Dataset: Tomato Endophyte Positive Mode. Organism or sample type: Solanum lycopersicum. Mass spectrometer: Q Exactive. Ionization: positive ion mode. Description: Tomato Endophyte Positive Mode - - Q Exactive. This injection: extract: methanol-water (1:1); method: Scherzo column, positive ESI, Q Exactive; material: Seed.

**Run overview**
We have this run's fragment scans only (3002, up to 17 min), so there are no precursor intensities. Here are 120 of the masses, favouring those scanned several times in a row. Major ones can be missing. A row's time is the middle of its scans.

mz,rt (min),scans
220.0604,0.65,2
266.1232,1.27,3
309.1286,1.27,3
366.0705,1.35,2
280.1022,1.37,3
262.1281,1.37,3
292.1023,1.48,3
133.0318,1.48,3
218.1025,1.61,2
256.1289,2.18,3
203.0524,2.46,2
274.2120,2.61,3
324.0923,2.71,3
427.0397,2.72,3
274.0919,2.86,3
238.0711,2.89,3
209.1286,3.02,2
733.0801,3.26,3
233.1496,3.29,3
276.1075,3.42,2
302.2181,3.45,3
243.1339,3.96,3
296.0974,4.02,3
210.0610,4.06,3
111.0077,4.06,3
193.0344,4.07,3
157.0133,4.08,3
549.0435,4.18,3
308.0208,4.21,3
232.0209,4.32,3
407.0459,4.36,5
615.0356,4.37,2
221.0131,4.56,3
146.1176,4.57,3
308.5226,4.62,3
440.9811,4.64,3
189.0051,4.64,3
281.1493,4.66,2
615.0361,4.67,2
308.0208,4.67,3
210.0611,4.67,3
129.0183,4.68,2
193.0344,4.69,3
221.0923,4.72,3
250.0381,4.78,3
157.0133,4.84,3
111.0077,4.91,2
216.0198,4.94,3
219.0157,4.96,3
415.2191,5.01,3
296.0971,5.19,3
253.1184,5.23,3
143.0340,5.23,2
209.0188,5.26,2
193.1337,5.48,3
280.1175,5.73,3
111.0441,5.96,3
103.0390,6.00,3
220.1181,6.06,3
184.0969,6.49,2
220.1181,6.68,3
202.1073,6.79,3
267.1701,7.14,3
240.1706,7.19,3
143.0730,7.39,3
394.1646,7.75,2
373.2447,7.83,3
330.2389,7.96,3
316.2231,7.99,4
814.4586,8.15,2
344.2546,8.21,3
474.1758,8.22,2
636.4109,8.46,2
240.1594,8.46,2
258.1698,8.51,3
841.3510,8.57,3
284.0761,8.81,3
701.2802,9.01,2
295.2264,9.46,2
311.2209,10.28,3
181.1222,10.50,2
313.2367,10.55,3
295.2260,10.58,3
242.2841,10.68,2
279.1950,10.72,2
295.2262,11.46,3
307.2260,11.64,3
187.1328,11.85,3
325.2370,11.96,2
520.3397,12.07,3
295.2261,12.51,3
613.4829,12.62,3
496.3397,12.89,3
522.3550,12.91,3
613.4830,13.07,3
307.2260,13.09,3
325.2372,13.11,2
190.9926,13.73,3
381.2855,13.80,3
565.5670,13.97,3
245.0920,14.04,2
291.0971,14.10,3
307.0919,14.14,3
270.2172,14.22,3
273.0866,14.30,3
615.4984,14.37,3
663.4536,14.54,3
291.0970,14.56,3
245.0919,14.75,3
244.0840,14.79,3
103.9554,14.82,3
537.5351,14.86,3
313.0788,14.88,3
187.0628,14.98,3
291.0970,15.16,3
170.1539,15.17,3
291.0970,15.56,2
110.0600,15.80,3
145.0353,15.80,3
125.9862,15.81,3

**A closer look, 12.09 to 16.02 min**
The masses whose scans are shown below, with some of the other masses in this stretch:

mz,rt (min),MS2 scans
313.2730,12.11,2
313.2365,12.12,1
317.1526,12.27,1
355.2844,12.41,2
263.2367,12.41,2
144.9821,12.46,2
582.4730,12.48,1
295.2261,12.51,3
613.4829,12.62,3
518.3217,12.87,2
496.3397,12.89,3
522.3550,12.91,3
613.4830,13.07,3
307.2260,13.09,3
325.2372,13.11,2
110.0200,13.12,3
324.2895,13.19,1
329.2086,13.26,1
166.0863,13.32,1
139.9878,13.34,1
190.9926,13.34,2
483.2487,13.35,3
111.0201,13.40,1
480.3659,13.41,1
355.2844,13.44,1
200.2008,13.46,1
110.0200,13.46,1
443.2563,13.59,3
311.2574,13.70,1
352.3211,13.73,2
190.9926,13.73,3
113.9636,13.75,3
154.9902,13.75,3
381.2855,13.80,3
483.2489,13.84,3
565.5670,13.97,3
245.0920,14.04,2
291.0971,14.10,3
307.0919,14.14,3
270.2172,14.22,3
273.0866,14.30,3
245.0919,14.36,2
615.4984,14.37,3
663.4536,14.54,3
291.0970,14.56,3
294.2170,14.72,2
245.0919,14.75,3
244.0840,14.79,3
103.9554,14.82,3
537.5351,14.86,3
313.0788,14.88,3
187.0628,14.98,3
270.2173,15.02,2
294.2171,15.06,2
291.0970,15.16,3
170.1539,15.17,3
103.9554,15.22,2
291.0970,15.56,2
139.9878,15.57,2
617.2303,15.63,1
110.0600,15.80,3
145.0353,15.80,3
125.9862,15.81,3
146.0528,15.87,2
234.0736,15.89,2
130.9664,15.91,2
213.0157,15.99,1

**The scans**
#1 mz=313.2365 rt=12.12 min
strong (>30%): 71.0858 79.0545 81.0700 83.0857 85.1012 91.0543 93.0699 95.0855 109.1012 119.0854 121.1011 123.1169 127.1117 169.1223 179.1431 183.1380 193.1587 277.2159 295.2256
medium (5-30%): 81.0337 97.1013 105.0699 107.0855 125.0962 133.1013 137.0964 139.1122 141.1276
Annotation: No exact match. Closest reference: FA 18:3;O ([M+H]+ 295.2268), shifted by +18.0106 (+H2O). Ion formula C18H33O4+. The formula is firmer than the structure.
Fragment ions:
71.0858 C5H11+
79.0545 C6H7+
81.0337 C5H5O+
81.0700 C6H9+
83.0857 C6H11+
85.1012 C6H13+
91.0543 C7H7+
93.0699 C7H9+
95.0855 C7H11+
97.1013 C7H13+
105.0699 C8H9+
107.0855 C8H11+
109.1012 C8H13+
119.0854 C9H11+
121.1011 C9H13+ (loss of C9H20O4)
123.1169 C9H15+ (loss of C9H18O4)
125.0962 C8H13O+ (loss of C10H20O3)
127.1117 C8H15O+ (loss of C10H18O3)
133.1013 C10H13+
137.0964 C9H13O+ (loss of C9H20O3)
139.1122 C9H15O+ (loss of C9H18O3)
141.1276 C9H17O+ (loss of C9H16O3)
169.1223 C10H17O2+ (loss of C8H16O2)
179.1431 C12H19O+ (loss of C6H14O3)
183.1380 C11H19O2+ (loss of C7H14O2)
277.2159 C18H29O2+ (loss of 2 H2O)
295.2256 C18H31O3+ (loss of H2O)

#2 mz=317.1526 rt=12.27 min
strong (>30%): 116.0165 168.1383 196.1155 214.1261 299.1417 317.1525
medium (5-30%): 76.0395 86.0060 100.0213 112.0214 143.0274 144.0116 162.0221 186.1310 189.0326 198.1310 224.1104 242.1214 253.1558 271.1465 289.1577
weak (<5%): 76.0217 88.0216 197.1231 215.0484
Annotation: Ion formula probably C14H25N2O4S+.
Fragment ions:
76.0217 C2H6NS+
76.0395 C2H6NO2+
86.0060 C3H4NS+
88.0216 C3H6NS+
100.0213 C4H6NS+
112.0214 C5H6NS+
116.0165 C4H6NOS+
143.0274 C5H7N2OS+ (loss of C9H18O3)
144.0116 C5H6NO2S+ (loss of C9H19NO2)
162.0221 C5H8NO3S+ (loss of C9H17NO)
168.1383 C10H18NO+ (loss of C4H7NO3S)
186.1310 C10H20NS+ (loss of C4H5NO4)
189.0326 C6H9N2O3S+ (loss of C8H16O)
196.1155 C11H18NS+ (loss of C3H7NO4)
198.1310 C11H20NS+ (loss of C3H5NO4)
214.1261 C11H20NOS+ (loss of C3H5NO3)
215.0484 C8H11N2O3S+ (loss of C6H14O)
224.1104 C12H18NOS+ (loss of C2H7NO3)
242.1214 C12H20NO2S+ (loss of C2H5NO2)
253.1558 C13H21N2O3+ (loss of CH4OS)
271.1465 C13H23N2O2S+ (loss of CH2O2)
289.1577 C13H25N2O3S+ (loss of CO)
299.1417 C14H23N2O3S+ (loss of H2O)
317.1525 C14H25N2O4S+ precursor

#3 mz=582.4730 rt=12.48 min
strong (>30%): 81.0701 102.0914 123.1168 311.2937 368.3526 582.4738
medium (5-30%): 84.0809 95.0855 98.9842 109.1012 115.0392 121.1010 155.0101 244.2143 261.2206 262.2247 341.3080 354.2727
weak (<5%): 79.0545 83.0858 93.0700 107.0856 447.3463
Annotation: The ion is C34H64NO6+.
Fragment ions:
79.0545 C6H7+
81.0701 C6H9+
83.0858 C6H11+
84.0809 C5H10N+
93.0700 C7H9+
95.0855 C7H11+
102.0914 C5H12NO+
107.0856 C8H11+
109.1012 C8H13+
115.0392 C5H7O3+
121.1010 C9H13+
123.1168 C9H15+
261.2206 C18H29O+
311.2937 C20H39O2+
368.3526 C23H46NO2+
582.4738 C34H64NO6+ precursor

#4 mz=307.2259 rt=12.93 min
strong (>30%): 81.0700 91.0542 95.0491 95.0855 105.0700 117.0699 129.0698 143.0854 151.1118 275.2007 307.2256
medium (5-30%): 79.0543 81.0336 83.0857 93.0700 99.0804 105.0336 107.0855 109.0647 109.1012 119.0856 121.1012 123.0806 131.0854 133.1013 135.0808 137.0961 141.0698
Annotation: The ion is C19H31O3+.
Fragment ions:
79.0543 C6H7+
81.0336 C5H5O+
81.0700 C6H9+
83.0857 C6H11+
91.0542 C7H7+
93.0700 C7H9+
95.0491 C6H7O+
95.0855 C7H11+
99.0804 C6H11O+
105.0336 C7H5O+
105.0700 C8H9+
107.0855 C8H11+
109.0647 C7H9O+ (loss of C12H22O2)
109.1012 C8H13+ (loss of C11H18O3)
117.0699 C9H9+ (loss of C10H22O3)
119.0856 C9H11+ (loss of C10H20O3)
121.1012 C9H13+ (loss of C10H18O3)
123.0806 C8H11O+ (loss of C11H20O2)
129.0698 C10H9+
131.0854 C10H11+ (loss of C9H20O3)
133.1013 C10H13+ (loss of C9H18O3)
135.0808 C9H11O+ (loss of C10H20O2)
137.0961 C9H13O+ (loss of C10H18O2)
141.0698 C11H9+
143.0854 C11H11+
151.1118 C10H15O+ (loss of C9H16O2)
275.2007 C18H27O2+ (loss of CH4O)
307.2256 C19H31O3+ precursor

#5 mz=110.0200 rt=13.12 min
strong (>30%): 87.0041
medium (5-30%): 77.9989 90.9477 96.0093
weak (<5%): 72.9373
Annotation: Reads as inorganic or metal-containing ion.

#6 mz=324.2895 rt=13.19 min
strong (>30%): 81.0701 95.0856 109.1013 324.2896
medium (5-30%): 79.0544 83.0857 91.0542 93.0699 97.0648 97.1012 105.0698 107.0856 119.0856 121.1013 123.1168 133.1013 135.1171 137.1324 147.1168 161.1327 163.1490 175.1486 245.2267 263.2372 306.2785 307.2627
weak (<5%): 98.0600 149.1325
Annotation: C20H38NO2+; most likely C20H37NO2 as [M+H]+. No structure assigned.
Fragment ions:
79.0544 C6H7+
81.0701 C6H9+
83.0857 C6H11+
91.0542 C7H7+
93.0699 C7H9+
95.0856 C7H11+
97.0648 C6H9O+
97.1012 C7H13+
98.0600 C5H8NO+
105.0698 C8H9+
107.0856 C8H11+
109.1013 C8H13+
119.0856 C9H11+
121.1013 C9H13+
123.1168 C9H15+
133.1013 C10H13+
135.1171 C10H15+ (loss of C10H23NO2)
137.1324 C10H17+ (loss of C10H21NO2)
147.1168 C11H15+
149.1325 C11H17+ (loss of C9H21NO2)
161.1327 C12H17+
163.1490 C12H19+ (loss of C8H19NO2)
175.1486 C13H19+
245.2267 C18H29+
263.2372 C18H31O+ (loss of C2H7NO)
306.2785 C20H36NO+ (loss of H2O)
307.2627 C20H35O2+ (loss of NH3)
324.2896 C20H38NO2+ precursor

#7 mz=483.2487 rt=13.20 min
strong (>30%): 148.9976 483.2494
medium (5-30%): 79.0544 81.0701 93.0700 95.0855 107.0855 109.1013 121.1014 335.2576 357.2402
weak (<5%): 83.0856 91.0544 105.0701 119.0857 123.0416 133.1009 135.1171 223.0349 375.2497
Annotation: Ion formula probably C23H41NaO7P+.
Chance of each structure for C23H41O7P [M+Na]+:
0.47 CCC=CCC=CCC=CCCCCCCCC(=O)OCC(O)COP(=O)(O)OCC
0.53 something else
Fragment ions:
79.0544 C6H7+
81.0701 C6H9+
83.0856 C6H11+
91.0544 C7H7+
93.0700 C7H9+
95.0855 C7H11+
105.0701 C8H9+
107.0855 C8H11+
109.1013 C8H13+
119.0857 C9H11+
121.1014 C9H13+
123.0416 C5H8NaO2+
133.1009 C10H13+
135.1171 C10H15+
148.9976 C2H7NaO4P+
223.0349 C5H13NaO6P+
335.2576 C21H35O3+ (loss of C2H6NaO4P)
375.2497 C21H36NaO4+ (loss of C2H5O3P)
483.2494 C23H41NaO7P+ precursor

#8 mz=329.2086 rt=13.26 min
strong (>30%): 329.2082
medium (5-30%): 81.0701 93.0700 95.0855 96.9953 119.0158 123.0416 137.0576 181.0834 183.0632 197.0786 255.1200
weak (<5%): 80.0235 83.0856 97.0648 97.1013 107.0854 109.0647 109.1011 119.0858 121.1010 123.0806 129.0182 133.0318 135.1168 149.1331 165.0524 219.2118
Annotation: The ion is C19H30NaO3+. This ion alone may not settle the call.
Fragment ions:
81.0701 C6H9+
83.0856 C6H11+
93.0700 C7H9+
95.0855 C7H11+
97.0648 C6H9O+
97.1013 C7H13+
107.0854 C8H11+
109.0647 C7H9O+
109.1011 C8H13+
119.0858 C9H11+
121.1010 C9H13+
123.0416 C5H8NaO2+
123.0806 C8H11O+
135.1168 C10H15+ (loss of C9H15NaO3)
137.0576 C6H10NaO2+ (loss of C13H20O)
149.1331 C11H17+ (loss of C8H13NaO3)
165.0524 C7H10NaO3+ (loss of C12H20)
181.0834 C8H14NaO3+ (loss of C11H16)
219.2118 C16H27+ (loss of C3H3NaO3)
329.2082 C19H30NaO3+ precursor

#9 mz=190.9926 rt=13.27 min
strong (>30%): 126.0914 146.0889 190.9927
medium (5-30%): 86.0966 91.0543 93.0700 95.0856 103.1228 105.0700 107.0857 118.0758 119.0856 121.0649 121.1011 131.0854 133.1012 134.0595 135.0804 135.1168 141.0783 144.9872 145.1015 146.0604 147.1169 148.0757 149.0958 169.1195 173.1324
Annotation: No formula scored well. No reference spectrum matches.

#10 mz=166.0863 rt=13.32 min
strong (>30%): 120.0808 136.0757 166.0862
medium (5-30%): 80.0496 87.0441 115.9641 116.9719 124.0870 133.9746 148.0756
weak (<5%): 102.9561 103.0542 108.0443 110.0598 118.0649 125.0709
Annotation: C9H12NO2+; most likely C9H11NO2 as [M+H]+. No structure assigned.
Chance of each structure for C9H11NO2 [M+H]+:
0.09 Phenylalanine, NC(Cc1ccccc1)C(=O)O
0.03 3-(hydroxymethyl)-6,7-dihydro-5H-indolizin-8-one, O=C1CCCn2c(CO)ccc21
0.88 something else
Fragment ions:
80.0496 C5H6N+ (loss of C4H6O2)
87.0441 C4H7O2+ (loss of C5H5N)
103.0542 C8H7+ (loss of CH5NO2)
108.0443 C6H6NO+ (loss of C3H6O)
110.0598 C6H8NO+ (loss of C3H4O)
118.0649 C8H8N+ (loss of CH4O2)
120.0808 C8H10N+ (loss of CH2O2)
136.0757 C8H10NO+ (loss of CH2O)
148.0756 C9H10NO+ (loss of H2O)
166.0862 C9H12NO2+ precursor

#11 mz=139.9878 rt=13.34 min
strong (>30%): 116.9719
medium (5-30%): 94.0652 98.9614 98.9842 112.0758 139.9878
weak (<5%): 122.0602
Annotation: Reads as inorganic or metal-containing ion.

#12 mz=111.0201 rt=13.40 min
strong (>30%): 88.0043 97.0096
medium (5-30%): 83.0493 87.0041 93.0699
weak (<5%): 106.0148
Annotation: No formula scored well. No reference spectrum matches.

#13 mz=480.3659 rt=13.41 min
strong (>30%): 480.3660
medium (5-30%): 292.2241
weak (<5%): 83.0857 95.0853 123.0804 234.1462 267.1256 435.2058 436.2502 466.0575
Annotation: Ion formula probably C26H51NNaO5+.
Fragment ions:
83.0857 C6H11+
95.0853 C7H11+
123.0804 C8H11O+
234.1462 C12H21NNaO2+
292.2241 C16H31NNaO2+ (loss of C10H20O3)
480.3660 C26H51NNaO5+ precursor

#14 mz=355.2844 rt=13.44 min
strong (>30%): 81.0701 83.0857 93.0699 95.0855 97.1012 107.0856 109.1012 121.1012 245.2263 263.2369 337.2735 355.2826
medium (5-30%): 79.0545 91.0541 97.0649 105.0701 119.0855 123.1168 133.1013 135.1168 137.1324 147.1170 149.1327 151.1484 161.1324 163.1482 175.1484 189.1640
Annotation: C21H39O4+; most likely C21H38O4 as [M+H]+. No structure assigned.
Fragment ions:
79.0545 C6H7+
81.0701 C6H9+
83.0857 C6H11+
91.0541 C7H7+
93.0699 C7H9+
95.0855 C7H11+
97.0649 C6H9O+
97.1012 C7H13+
105.0701 C8H9+
107.0856 C8H11+
109.1012 C8H13+
119.0855 C9H11+
121.1012 C9H13+
123.1168 C9H15+
133.1013 C10H13+
135.1168 C10H15+
137.1324 C10H17+
147.1170 C11H15+
149.1327 C11H17+
151.1484 C11H19+
161.1324 C12H17+
163.1482 C12H19+ (loss of C9H20O4)
175.1484 C13H19+
189.1640 C14H21+
245.2263 C18H29+
263.2369 C18H31O+ (loss of C3H8O3)
337.2735 C21H37O3+ (loss of H2O)
355.2826 C21H39O4+ precursor

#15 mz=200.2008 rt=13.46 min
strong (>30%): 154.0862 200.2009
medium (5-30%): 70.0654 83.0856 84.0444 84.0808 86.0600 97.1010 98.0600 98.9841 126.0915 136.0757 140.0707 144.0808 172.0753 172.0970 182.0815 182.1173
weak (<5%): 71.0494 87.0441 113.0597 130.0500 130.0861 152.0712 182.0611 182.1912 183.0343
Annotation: C12H26NO+; most likely C12H25NO as [M+H]+. No structure assigned.

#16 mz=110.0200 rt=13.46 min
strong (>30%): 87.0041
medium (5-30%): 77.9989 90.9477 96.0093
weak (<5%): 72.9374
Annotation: Reads as inorganic or metal-containing ion.

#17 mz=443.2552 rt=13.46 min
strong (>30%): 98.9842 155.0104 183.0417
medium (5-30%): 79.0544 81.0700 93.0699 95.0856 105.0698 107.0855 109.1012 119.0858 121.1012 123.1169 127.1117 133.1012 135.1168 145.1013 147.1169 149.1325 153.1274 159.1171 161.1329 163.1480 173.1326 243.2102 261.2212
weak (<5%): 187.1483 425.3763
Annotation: Formula candidates: C23H40O6P+, score 0.69. Top candidate: [M+H]+ of C23H39O6P. Assuming C23H40O6P+: assigned ions: 261.2212 C18H29O+, 243.2102 C18H27+, 187.1483 C14H19+, 183.0417 C5H12O5P+, 173.1326 C13H17+, 163.1480 C12H19+, 161.1329 C12H17+, 159.1171 C12H15+, 155.0104 C3H8O5P+, 153.1274 C10H17O+, 149.1325 C11H17+, 147.1169 C11H15+, 145.1013 C11H13+, 135.1168 C10H15+, 133.1012 C10H13+, 127.1117 C8H15O+, 123.1169 C9H15+, 121.1012 C9H13+, 119.0858 C9H11+, 109.1012 C8H13+, 107.0855 C8H11+, 105.0698 C8H9+, 98.9842 H4O4P+, 95.0856 C7H11+, 93.0699 C7H9+, 81.0700 C6H9+, 79.0544 C6H7+. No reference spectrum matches.

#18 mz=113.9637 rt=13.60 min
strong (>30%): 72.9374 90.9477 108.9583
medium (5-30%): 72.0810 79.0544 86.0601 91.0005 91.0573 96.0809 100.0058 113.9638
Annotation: Reads as iron adduct ion (FeC2H4NO+).

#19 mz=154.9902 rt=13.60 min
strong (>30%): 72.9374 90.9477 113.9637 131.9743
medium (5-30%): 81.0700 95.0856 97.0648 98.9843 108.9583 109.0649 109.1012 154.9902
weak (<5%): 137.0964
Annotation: Reads as inorganic or metal-containing ion.

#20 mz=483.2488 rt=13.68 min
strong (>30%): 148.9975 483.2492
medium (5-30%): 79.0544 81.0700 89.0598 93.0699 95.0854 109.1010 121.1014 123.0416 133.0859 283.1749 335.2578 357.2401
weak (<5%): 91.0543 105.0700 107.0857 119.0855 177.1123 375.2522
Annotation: Ion formula probably C23H41NaO7P+.
Chance of each structure for C23H41O7P [M+Na]+:
0.47 CCC=CCC=CCC=CCCCCCCCC(=O)OCC(O)COP(=O)(O)OCC
0.53 something else
Fragment ions:
79.0544 C6H7+
81.0700 C6H9+
89.0598 C4H9O2+
91.0543 C7H7+
93.0699 C7H9+
95.0854 C7H11+
105.0700 C8H9+
107.0857 C8H11+
109.1010 C8H13+
119.0855 C9H11+
121.1014 C9H13+
123.0416 C5H8NaO2+
133.0859 C6H13O3+
148.9975 C2H7NaO4P+
177.1123 C8H17O4+
335.2578 C21H35O3+ (loss of C2H6NaO4P)
483.2492 C23H41NaO7P+ precursor

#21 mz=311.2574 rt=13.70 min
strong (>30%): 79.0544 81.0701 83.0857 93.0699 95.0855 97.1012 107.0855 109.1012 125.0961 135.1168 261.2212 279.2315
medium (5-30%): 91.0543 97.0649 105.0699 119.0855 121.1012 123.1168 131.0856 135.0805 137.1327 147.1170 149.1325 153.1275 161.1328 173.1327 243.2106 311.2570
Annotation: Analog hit: FA 18:2;O | [M+H]+ | delta +14.0157 | +CH2. Ion C19H35O3+, neutral C19H34O3. Most simply one more CH2 (methylated form or homolog), position undetermined. The link is tentative.
Fragment ions:
79.0544 C6H7+
81.0701 C6H9+
83.0857 C6H11+
91.0543 C7H7+
93.0699 C7H9+
95.0855 C7H11+
97.0649 C6H9O+
97.1012 C7H13+
105.0699 C8H9+
107.0855 C8H11+
109.1012 C8H13+
119.0855 C9H11+
121.1012 C9H13+ (loss of C10H22O3)
123.1168 C9H15+ (loss of C10H20O3)
125.0961 C8H13O+ (loss of C11H22O2)
131.0856 C10H11+
135.0805 C9H11O+
135.1168 C10H15+ (loss of C9H20O3)
137.1327 C10H17+ (loss of C9H18O3)
147.1170 C11H15+
149.1325 C11H17+ (loss of C8H18O3)
153.1275 C10H17O+ (loss of C9H18O2)
161.1328 C12H17+
243.2106 C18H27+
261.2212 C18H29O+
279.2315 C18H31O2+ (loss of CH4O)
311.2570 C19H35O3+ precursor

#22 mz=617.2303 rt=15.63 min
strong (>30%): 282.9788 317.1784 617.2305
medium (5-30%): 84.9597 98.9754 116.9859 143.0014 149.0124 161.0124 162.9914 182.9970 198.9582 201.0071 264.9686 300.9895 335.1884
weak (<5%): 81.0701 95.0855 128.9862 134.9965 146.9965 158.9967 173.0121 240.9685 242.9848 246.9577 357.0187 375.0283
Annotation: By mass alone: 95.0855 C7H11+, 81.0701 C6H9+. No formula scored well. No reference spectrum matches.

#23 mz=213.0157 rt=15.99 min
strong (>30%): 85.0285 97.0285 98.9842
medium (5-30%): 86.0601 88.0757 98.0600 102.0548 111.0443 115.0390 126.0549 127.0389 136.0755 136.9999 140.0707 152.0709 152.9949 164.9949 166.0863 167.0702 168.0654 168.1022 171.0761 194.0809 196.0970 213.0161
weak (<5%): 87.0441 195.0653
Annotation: Neutral losses: C2H4O2 to 152.9949, H3PO4 to 115.0390. By mass alone: 115.0390 C5H7O3+, 85.0285 C4H5O2+. No formula scored well. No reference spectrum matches.

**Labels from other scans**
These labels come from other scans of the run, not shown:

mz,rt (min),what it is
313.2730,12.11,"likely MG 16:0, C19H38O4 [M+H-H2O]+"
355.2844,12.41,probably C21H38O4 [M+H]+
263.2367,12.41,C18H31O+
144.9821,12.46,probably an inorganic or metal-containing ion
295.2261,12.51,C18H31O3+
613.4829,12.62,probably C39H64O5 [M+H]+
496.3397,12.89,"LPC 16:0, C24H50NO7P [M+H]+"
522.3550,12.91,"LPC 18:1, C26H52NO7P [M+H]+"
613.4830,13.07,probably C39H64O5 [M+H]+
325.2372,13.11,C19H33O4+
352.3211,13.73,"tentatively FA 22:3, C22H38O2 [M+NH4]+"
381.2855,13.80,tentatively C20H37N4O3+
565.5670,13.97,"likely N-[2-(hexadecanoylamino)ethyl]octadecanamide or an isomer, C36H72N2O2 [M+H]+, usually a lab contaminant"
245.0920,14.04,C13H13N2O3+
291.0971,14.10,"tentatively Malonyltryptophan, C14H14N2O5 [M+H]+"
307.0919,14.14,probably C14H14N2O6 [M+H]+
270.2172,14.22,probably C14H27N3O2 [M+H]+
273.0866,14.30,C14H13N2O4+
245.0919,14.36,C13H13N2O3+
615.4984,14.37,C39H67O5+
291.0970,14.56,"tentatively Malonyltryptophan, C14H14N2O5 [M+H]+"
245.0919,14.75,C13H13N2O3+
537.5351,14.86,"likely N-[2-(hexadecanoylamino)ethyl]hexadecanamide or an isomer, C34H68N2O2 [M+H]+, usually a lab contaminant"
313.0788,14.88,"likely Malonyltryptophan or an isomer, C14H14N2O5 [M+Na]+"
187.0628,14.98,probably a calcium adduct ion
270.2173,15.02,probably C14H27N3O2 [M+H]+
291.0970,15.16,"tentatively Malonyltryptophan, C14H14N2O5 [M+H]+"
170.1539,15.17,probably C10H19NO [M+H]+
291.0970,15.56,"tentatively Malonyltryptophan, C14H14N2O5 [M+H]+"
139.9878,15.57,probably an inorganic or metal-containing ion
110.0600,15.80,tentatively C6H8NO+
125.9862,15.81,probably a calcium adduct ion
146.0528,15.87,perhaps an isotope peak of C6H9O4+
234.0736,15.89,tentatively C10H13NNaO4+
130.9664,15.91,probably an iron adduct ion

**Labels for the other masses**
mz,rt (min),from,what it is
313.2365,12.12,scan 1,C18H33O4+
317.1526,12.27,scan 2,tentatively C14H25N2O4S+
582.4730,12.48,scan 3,C34H64NO6+
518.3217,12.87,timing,probably [M+Na]+ of the molecule that gives 496.3397 (LPC 16:0)
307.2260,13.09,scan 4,C19H31O3+
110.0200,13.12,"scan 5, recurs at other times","probably an inorganic or metal-containing ion (perhaps background, or a peak's tail)"
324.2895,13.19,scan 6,probably C20H37NO2 [M+H]+
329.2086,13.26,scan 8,probably C19H30NaO3+
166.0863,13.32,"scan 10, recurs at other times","probably C9H11NO2 [M+H]+ (perhaps background, or a peak's tail)"
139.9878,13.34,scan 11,probably an inorganic or metal-containing ion
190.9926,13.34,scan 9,unassigned
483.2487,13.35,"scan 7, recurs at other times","tentatively C23H41NaO7P+ (perhaps background, or a peak's tail)"
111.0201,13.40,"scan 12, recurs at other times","unassigned (perhaps background, or a peak's tail)"
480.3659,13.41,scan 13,tentatively C26H51NNaO5+
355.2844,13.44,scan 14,probably C21H38O4 [M+H]+
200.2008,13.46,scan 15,probably C12H25NO [M+H]+
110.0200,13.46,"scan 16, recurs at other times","probably an inorganic or metal-containing ion (perhaps background, or a peak's tail)"
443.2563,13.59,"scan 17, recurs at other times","unassigned (perhaps background, or a peak's tail)"
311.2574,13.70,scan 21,probably C19H34O3 [M+H]+
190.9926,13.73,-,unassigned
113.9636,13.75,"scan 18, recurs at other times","probably an iron adduct ion (perhaps background, or a peak's tail)"
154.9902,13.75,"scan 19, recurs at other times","probably an inorganic or metal-containing ion (perhaps background, or a peak's tail)"
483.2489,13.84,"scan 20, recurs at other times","tentatively C23H41NaO7P+ (perhaps background, or a peak's tail)"
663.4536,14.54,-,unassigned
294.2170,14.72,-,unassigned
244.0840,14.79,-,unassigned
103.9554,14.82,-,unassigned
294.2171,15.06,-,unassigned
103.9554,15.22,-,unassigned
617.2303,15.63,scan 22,unassigned
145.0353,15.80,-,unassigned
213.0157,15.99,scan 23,unassigned

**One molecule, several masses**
- At 12.89 min, 2 masses probably come from one molecule, LPC 16:0 (C24H50NO7P): 496.3397 [M+H]+ and 518.3217 [M+Na]+.